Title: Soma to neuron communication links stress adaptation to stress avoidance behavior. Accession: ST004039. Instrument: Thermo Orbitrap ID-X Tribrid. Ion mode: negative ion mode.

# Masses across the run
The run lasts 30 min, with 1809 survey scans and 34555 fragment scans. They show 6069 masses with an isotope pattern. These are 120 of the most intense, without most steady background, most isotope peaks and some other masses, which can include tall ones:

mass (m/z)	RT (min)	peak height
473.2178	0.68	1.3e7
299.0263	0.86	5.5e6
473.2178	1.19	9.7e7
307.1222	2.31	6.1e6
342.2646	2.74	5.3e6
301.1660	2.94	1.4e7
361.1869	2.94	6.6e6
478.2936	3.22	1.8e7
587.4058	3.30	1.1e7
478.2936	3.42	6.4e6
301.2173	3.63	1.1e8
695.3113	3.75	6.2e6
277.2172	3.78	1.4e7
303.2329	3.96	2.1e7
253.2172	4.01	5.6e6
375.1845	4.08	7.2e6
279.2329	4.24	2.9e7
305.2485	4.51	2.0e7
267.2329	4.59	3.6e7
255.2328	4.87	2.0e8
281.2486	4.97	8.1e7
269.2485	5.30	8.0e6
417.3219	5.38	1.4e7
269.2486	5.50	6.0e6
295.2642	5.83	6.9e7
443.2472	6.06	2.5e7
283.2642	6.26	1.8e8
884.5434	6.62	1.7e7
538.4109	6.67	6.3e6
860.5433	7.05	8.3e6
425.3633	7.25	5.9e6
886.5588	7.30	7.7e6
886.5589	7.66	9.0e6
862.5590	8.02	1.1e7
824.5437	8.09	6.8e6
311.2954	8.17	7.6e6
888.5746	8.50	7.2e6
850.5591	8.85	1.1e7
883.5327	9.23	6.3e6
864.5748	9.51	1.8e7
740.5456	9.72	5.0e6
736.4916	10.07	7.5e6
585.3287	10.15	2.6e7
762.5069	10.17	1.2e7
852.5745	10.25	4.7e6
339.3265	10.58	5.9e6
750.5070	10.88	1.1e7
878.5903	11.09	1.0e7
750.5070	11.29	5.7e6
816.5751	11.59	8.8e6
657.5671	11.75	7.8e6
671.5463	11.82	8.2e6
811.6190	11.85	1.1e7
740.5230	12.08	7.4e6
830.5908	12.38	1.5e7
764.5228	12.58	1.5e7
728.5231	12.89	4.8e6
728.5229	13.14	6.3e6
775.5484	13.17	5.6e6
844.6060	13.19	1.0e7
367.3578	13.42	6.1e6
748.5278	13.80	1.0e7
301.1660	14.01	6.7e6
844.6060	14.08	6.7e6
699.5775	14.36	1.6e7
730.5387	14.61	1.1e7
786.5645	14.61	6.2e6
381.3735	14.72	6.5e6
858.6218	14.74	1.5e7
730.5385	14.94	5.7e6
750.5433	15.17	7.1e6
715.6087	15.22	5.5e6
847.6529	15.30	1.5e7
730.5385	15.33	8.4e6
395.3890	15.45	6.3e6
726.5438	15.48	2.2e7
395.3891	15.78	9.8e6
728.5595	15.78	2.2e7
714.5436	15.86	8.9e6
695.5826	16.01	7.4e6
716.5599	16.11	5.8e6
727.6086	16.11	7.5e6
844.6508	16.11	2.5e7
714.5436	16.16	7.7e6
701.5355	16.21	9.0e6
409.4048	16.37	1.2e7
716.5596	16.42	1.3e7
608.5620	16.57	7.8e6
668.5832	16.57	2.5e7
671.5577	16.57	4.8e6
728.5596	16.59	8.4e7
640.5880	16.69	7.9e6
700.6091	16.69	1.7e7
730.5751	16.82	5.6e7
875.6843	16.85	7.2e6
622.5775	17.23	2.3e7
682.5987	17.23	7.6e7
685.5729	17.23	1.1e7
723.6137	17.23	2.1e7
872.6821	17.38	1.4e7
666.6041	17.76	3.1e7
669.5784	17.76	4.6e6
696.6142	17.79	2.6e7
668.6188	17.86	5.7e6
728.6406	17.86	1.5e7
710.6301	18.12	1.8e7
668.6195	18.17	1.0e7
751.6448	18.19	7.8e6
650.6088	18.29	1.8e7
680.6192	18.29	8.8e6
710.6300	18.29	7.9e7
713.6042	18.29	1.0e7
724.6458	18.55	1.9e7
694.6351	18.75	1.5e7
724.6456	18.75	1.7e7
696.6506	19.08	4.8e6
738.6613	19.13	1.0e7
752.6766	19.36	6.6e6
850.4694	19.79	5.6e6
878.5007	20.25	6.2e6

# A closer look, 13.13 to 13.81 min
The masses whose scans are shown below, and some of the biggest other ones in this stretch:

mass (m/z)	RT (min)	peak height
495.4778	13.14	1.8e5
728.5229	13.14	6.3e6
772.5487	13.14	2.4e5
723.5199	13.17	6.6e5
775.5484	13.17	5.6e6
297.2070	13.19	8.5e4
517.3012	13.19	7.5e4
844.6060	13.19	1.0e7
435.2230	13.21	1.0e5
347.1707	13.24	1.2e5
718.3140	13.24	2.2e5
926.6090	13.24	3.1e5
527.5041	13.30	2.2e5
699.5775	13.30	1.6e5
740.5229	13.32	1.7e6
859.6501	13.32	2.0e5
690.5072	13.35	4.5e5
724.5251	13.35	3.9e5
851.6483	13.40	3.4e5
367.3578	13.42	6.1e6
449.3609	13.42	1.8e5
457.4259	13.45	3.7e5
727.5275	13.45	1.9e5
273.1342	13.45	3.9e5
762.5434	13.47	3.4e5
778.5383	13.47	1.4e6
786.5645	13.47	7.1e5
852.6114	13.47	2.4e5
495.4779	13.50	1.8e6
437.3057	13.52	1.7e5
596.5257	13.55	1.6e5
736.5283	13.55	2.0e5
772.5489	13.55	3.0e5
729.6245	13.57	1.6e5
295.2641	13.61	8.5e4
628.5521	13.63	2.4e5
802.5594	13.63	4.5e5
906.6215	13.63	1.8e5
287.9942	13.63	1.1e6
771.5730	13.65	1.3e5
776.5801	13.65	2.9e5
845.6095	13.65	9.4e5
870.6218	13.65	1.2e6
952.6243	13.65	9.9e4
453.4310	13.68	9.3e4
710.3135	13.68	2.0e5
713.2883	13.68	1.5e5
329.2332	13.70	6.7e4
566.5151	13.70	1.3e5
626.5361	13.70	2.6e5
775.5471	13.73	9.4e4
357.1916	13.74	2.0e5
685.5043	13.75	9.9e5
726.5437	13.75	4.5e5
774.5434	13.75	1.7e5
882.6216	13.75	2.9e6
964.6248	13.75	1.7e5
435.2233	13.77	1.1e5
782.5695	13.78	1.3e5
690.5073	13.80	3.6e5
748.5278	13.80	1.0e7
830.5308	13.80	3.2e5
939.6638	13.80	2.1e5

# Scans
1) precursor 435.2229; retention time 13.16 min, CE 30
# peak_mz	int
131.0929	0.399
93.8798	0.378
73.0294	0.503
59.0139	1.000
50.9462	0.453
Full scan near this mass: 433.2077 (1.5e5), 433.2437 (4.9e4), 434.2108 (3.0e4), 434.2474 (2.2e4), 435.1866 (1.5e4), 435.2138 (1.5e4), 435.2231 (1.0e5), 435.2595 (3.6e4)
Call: Ion formula C20H35O10-; adduct and structure open.
Assigned peaks: m/z 59.0139 C2H3O2-; m/z 73.0294 C3H5O2-

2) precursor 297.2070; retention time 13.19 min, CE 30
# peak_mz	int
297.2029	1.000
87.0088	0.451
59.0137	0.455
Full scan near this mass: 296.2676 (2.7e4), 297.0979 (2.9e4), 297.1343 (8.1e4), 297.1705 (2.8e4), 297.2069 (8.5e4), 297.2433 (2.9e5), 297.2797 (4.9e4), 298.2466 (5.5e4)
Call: Ion formula C17H29O4-; adduct and structure open. This ion alone may not settle the call.
Assigned peaks: m/z 59.0137 C2H3O2-; m/z 87.0088 C3H3O3-

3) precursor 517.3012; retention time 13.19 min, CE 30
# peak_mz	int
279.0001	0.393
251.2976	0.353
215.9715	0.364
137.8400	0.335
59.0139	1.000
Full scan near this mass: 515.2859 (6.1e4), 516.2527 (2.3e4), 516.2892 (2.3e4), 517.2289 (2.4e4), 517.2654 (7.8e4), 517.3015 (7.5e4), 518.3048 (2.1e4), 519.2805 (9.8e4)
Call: Tentative composition C26H45O10-. This ion alone may not settle the call. Some main peaks are unassigned, so the spectrum may be mixed. The spectrum may be mixed.

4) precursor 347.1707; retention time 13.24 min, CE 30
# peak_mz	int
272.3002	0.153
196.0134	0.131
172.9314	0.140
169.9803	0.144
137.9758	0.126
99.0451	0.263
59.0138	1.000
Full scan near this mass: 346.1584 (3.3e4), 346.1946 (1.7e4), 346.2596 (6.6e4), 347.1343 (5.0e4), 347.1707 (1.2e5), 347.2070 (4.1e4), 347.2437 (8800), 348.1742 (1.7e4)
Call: Tentative composition C16H27O8-.
Assigned peaks: m/z 59.0138 C2H3O2-; m/z 99.0451 C5H7O2-

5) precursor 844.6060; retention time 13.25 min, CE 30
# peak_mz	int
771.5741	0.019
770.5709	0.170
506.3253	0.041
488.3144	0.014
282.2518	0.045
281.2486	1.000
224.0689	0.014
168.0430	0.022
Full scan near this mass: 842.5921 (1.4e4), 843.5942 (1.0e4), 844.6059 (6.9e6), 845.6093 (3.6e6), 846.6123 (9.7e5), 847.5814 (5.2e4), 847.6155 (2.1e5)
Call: Lipid: PC 18:1_18:1 (C44H84NO8P, [M+CH3COO]-).
Assigned peaks: m/z 281.2486 C18H33O2-; m/z 506.3253 C25H49NO7P-; m/z 770.5709 C43H81NO8P- (C3H6O2 lost)

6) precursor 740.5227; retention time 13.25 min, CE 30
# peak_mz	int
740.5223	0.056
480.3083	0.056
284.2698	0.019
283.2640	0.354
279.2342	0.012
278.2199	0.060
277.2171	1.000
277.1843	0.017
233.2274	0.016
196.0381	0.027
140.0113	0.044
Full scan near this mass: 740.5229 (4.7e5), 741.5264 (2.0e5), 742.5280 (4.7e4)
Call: phosphatidylethanolamine; PE 18:0_18:3; C41H76NO8P; [M-H]-.
Assigned peaks: m/z 140.0113 C2H7NO4P-; m/z 277.2171 C18H29O2-; m/z 283.2640 C18H35O2-; m/z 480.3083 C23H47NO7P-; m/z 740.5223 precursor

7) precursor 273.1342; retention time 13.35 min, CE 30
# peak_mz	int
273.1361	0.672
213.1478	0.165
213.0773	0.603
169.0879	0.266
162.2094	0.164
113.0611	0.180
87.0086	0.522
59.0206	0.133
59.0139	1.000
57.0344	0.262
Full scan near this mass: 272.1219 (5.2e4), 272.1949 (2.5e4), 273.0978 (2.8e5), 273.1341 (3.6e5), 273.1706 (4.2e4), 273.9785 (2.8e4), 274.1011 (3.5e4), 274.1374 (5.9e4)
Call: Ranked ion formulas (unconfirmed): C13H21O6-, score 0.87. The first would be C13H22O6 as [M-H]-. Assuming C13H21O6-: assigned product ions: 213.0773 C10H13O5-, 169.0879 C9H13O3-, 113.0611 C6H9O2-, 87.0086 C3H3O3-, 59.0139 C2H3O2-, 57.0344 C3H5O-.

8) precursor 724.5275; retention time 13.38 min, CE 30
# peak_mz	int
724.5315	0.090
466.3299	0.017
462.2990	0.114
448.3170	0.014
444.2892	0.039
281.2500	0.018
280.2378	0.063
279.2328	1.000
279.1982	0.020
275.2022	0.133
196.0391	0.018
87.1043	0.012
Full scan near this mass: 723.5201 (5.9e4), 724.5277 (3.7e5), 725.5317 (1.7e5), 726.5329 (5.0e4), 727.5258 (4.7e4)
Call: Likely formula C41H76NO7P ([M-H]-, ion C41H75NO7P-).
Assigned peaks: m/z 275.2022 C18H27O2-; m/z 279.2328 C18H31O2-; m/z 462.2990 C23H45NO6P-; m/z 724.5315 precursor

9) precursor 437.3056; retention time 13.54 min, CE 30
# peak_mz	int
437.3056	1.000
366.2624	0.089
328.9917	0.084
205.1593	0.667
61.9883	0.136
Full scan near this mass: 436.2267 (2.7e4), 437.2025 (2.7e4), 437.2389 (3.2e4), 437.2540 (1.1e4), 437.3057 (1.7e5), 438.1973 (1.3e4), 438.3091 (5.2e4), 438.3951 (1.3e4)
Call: Ion formula C29H41O3-; adduct and structure open.
Assigned peaks: m/z 205.1593 C14H21O-; m/z 437.3056 precursor

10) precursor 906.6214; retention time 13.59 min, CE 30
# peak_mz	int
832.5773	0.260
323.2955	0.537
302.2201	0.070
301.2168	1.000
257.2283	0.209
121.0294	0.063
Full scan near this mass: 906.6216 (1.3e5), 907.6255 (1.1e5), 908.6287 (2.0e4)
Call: Likely formula C49H86NO8P ([M+CH3COO]-, ion C51H89NO10P-).
Assigned peaks: m/z 121.0294 C7H5O2-; m/z 257.2283 C19H29-; m/z 301.2168 C20H29O2-; m/z 323.2955 C21H39O2-

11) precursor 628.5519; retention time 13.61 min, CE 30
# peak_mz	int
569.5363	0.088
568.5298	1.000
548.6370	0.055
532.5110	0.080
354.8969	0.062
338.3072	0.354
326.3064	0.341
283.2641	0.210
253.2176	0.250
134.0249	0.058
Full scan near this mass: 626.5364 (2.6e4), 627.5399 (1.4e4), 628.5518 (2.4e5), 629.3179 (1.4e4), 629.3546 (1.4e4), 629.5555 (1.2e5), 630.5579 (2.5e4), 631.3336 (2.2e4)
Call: Likely formula C35H71NO4 ([M+CH3COO]-, ion C37H74NO6-).
Assigned peaks: m/z 134.0249 C7H4NO2-; m/z 253.2176 C16H29O2-; m/z 283.2641 C18H35O2-; m/z 326.3064 C20H40NO2-; m/z 338.3072 C21H40NO2-; m/z 532.5110 C35H66NO2-; m/z 568.5298 C35H70NO4- (C2H4O2 lost)

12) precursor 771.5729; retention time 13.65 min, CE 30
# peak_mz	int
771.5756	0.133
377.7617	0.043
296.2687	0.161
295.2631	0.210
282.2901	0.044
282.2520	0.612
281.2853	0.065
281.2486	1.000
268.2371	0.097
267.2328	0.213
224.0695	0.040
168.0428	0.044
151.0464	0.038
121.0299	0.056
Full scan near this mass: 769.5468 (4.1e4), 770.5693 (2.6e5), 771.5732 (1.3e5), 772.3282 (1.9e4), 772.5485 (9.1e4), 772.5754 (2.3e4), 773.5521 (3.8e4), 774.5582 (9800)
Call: Probably PE 38:2, C43H82NO8P, as [M-H]-. The selected precursor is its M+1 isotope peak.

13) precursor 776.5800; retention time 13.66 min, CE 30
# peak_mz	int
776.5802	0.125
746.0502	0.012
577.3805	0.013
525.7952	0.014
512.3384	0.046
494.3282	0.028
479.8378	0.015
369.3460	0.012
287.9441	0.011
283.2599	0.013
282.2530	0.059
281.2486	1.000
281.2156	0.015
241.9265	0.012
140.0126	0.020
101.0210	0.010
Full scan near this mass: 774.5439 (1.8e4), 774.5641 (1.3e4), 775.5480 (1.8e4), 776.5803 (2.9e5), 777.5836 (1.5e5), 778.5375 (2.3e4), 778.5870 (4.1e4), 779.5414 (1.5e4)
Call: A weak lead: PC O-33:1, C41H82NO7P, [M+HCOO]-. A better scan would help confirm this.
Assigned peaks: m/z 281.2486 C18H33O2-; m/z 776.5802 precursor

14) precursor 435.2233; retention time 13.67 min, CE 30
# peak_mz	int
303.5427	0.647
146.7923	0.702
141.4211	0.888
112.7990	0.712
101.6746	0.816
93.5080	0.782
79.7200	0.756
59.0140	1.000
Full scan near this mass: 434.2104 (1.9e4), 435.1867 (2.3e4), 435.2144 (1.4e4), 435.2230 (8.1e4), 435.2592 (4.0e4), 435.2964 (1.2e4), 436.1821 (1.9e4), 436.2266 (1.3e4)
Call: Ion formula C20H35O10-; adduct and structure open. A better scan would help confirm this. Some main peaks are unassigned, so the spectrum may be mixed. The spectrum may be mixed.

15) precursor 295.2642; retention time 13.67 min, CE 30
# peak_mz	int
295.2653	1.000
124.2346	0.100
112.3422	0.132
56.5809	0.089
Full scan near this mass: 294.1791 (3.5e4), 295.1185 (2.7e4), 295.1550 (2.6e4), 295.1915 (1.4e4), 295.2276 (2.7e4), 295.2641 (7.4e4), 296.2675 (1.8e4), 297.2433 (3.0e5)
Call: Ion formula C19H35O2-; adduct and structure open. Possibly formed in the source. The spectrum may be mixed.

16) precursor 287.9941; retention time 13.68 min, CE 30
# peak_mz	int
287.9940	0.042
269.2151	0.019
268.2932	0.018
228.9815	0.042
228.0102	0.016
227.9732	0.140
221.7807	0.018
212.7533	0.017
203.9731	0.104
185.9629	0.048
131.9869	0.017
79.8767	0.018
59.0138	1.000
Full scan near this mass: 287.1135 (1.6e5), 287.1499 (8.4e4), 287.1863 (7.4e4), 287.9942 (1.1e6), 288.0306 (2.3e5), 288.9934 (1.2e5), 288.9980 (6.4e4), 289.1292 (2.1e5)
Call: Ranked ion formulas (unconfirmed): C8H8N3O5P2-, score 0.74; C6H11NO8PS-, score 0.22. The first would be C8H9N3O5P2 as [M-H]-. Assuming C8H8N3O5P2-: fragment formulas: 227.9732 C6H4N3O3P2-, 203.9731 C4H4N3O3P2-, 59.0138 C2H3O2-. Precursor loses C2H4O2 to 227.9732.

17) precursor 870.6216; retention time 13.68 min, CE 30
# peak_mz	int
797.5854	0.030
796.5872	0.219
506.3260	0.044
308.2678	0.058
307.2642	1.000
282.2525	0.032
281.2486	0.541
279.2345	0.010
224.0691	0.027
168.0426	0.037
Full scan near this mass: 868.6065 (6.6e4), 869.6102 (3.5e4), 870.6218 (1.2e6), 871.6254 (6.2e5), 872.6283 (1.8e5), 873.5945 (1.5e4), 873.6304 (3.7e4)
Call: PC 18:1_20:2, C46H86NO8P, [M+CH3COO]-; phosphatidylcholine by its class-specific fragments.
Assigned peaks: m/z 281.2486 C18H33O2-; m/z 307.2642 C20H35O2-; m/z 506.3260 C25H49NO7P-; m/z 796.5872 C45H83NO8P- (C3H6O2 lost)

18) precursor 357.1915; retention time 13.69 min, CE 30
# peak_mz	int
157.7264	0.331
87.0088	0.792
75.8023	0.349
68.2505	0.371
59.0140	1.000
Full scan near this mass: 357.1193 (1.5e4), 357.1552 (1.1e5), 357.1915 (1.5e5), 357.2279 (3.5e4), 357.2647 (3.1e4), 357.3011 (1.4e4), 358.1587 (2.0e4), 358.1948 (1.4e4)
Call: Ion formula C18H29O7-; adduct and structure open. The spectrum may be mixed.
Assigned peaks: m/z 59.0140 C2H3O2-; m/z 87.0088 C3H3O3-

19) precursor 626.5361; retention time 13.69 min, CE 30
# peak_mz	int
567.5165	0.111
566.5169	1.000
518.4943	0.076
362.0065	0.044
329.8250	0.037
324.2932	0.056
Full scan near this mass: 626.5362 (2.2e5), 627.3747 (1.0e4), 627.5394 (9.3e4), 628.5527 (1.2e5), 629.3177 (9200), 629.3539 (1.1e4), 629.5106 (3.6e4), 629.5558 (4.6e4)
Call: Likely formula C35H69NO4 ([M+CH3COO]-, ion C37H72NO6-).
Assigned peaks: m/z 518.4943 C34H64NO2-; m/z 566.5169 C35H68NO4- (C2H4O2 lost)

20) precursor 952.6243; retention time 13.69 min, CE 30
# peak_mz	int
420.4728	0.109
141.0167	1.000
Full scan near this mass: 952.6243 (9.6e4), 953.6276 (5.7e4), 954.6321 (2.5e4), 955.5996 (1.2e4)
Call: Tentative composition C52H91NO12P-. This ion alone may not settle the call. Some main peaks are unassigned, so the spectrum may be mixed.

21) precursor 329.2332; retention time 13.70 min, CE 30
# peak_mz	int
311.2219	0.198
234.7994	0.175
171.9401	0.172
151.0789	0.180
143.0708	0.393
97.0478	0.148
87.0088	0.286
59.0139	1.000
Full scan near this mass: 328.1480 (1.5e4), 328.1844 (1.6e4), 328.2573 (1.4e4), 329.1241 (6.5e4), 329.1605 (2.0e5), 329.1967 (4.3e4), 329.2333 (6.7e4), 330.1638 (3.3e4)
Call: Tentative composition C18H33O5-. The spectrum may be mixed.
Assigned peaks: m/z 59.0139 C2H3O2-; m/z 87.0088 C3H3O3-; m/z 143.0708 C7H11O3-; m/z 311.2219 C18H31O4- (H2O lost)

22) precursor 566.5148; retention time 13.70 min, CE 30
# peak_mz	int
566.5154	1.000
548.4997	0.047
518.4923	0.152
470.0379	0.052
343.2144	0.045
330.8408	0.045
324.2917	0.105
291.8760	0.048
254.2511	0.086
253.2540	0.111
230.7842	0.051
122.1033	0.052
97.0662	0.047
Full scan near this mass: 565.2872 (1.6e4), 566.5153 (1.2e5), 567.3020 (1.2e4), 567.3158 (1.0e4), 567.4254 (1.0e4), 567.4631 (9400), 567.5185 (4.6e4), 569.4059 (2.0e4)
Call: Elutes with scan 19, and together they fit one molecule, C35H69NO4, as [M+CH3COO]- there and [M-H]- here. So this ion is probably C35H68NO4-.

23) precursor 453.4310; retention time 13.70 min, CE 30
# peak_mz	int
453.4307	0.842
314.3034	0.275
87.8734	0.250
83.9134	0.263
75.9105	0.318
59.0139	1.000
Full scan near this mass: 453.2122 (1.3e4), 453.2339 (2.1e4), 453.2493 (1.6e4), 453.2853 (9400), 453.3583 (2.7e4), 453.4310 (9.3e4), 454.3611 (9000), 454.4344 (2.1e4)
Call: Tentative composition C29H57O3-. The spectrum may be mixed.

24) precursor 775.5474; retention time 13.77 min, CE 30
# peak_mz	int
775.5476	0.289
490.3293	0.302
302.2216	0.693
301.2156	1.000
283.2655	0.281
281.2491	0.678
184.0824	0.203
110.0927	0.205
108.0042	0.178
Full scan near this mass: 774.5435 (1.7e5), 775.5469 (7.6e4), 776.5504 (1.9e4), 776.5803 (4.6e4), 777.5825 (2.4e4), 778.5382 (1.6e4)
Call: Ion formula C45H77NO7P-; adduct and structure open. The selected precursor is its M+1 isotope peak.

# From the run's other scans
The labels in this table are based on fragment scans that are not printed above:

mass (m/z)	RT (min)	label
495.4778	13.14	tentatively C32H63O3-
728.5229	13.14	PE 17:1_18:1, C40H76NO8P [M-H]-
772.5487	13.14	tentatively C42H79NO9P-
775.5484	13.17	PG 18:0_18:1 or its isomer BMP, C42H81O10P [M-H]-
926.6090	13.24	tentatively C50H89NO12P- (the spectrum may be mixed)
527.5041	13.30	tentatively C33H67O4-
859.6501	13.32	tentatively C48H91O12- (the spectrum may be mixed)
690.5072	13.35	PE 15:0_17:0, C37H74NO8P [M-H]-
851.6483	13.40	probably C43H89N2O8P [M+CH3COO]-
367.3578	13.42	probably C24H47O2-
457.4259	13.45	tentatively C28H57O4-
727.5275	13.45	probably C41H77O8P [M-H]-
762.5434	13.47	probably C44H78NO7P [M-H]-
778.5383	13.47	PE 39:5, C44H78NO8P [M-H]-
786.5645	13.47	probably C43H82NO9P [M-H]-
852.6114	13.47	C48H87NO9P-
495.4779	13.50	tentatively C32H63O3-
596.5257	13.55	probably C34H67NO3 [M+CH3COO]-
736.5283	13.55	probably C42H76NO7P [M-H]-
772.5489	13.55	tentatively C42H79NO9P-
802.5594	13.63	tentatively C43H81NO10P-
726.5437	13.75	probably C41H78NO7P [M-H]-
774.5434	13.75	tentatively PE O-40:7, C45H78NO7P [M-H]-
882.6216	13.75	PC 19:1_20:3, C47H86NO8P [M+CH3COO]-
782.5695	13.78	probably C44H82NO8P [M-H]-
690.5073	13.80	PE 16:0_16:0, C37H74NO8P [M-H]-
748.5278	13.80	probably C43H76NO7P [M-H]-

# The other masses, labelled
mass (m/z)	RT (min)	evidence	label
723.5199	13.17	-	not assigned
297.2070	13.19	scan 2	probably C17H29O4-
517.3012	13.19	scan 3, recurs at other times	tentatively C26H45O10- (the spectrum may be mixed) (perhaps background, or a peak's tail)
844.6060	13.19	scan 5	PC 18:1_18:1, C44H84NO8P [M+CH3COO]-
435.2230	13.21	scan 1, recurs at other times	C20H35O10- (perhaps background, or a peak's tail)
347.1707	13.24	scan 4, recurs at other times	tentatively C16H27O8- (perhaps background, or a peak's tail)
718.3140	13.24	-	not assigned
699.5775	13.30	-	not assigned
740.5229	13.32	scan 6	PE 18:0_18:3, C41H76NO8P [M-H]-
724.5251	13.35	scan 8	probably C41H76NO7P [M-H]-
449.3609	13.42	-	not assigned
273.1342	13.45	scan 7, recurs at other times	not assigned (perhaps background, or a peak's tail)
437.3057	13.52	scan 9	C29H41O3-
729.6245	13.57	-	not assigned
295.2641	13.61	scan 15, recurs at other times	probably C19H35O2- (the spectrum may be mixed) (perhaps background, or a peak's tail)
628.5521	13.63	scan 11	probably C35H71NO4 [M+CH3COO]-
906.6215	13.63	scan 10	probably C49H86NO8P [M+CH3COO]-
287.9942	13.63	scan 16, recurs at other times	not assigned (perhaps background, or a peak's tail)
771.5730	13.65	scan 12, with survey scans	probably an isotope peak of 770.5697
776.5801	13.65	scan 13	tentatively PC O-33:1, C41H82NO7P [M+HCOO]-
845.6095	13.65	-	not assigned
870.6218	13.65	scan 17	PC 18:1_20:2, C46H86NO8P [M+CH3COO]-
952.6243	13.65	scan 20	tentatively C52H91NO12P- (the spectrum may be mixed)
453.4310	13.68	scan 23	tentatively C29H57O3- (the spectrum may be mixed)
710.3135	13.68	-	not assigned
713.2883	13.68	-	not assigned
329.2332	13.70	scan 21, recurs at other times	tentatively C18H33O5- (the spectrum may be mixed) (perhaps background, or a peak's tail)
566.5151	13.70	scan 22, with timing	probably [M-H]- of the molecule that gives 626.5361 (C35H69NO4)
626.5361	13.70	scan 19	probably C35H69NO4 [M+CH3COO]-
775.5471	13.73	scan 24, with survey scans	probably an isotope peak of 774.5434
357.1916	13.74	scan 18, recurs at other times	C18H29O7- (the spectrum may be mixed) (perhaps background, or a peak's tail)
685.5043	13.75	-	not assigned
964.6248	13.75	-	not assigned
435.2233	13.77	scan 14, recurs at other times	probably C20H35O10- (the spectrum may be mixed) (perhaps background, or a peak's tail)
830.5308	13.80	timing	probably [M-H+CH3COONa]- of the molecule that gives 748.5278 (C43H76NO7P)
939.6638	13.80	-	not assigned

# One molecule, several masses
- At 13.70 min, 2 masses probably come from one molecule, C35H69NO4: 626.5361 [M+CH3COO]- and 566.5151 [M-H]-.
- At 13.80 min, 2 masses probably come from one molecule, C43H76NO7P: 748.5278 [M-H]- and 830.5308 [M-H+CH3COONa]-.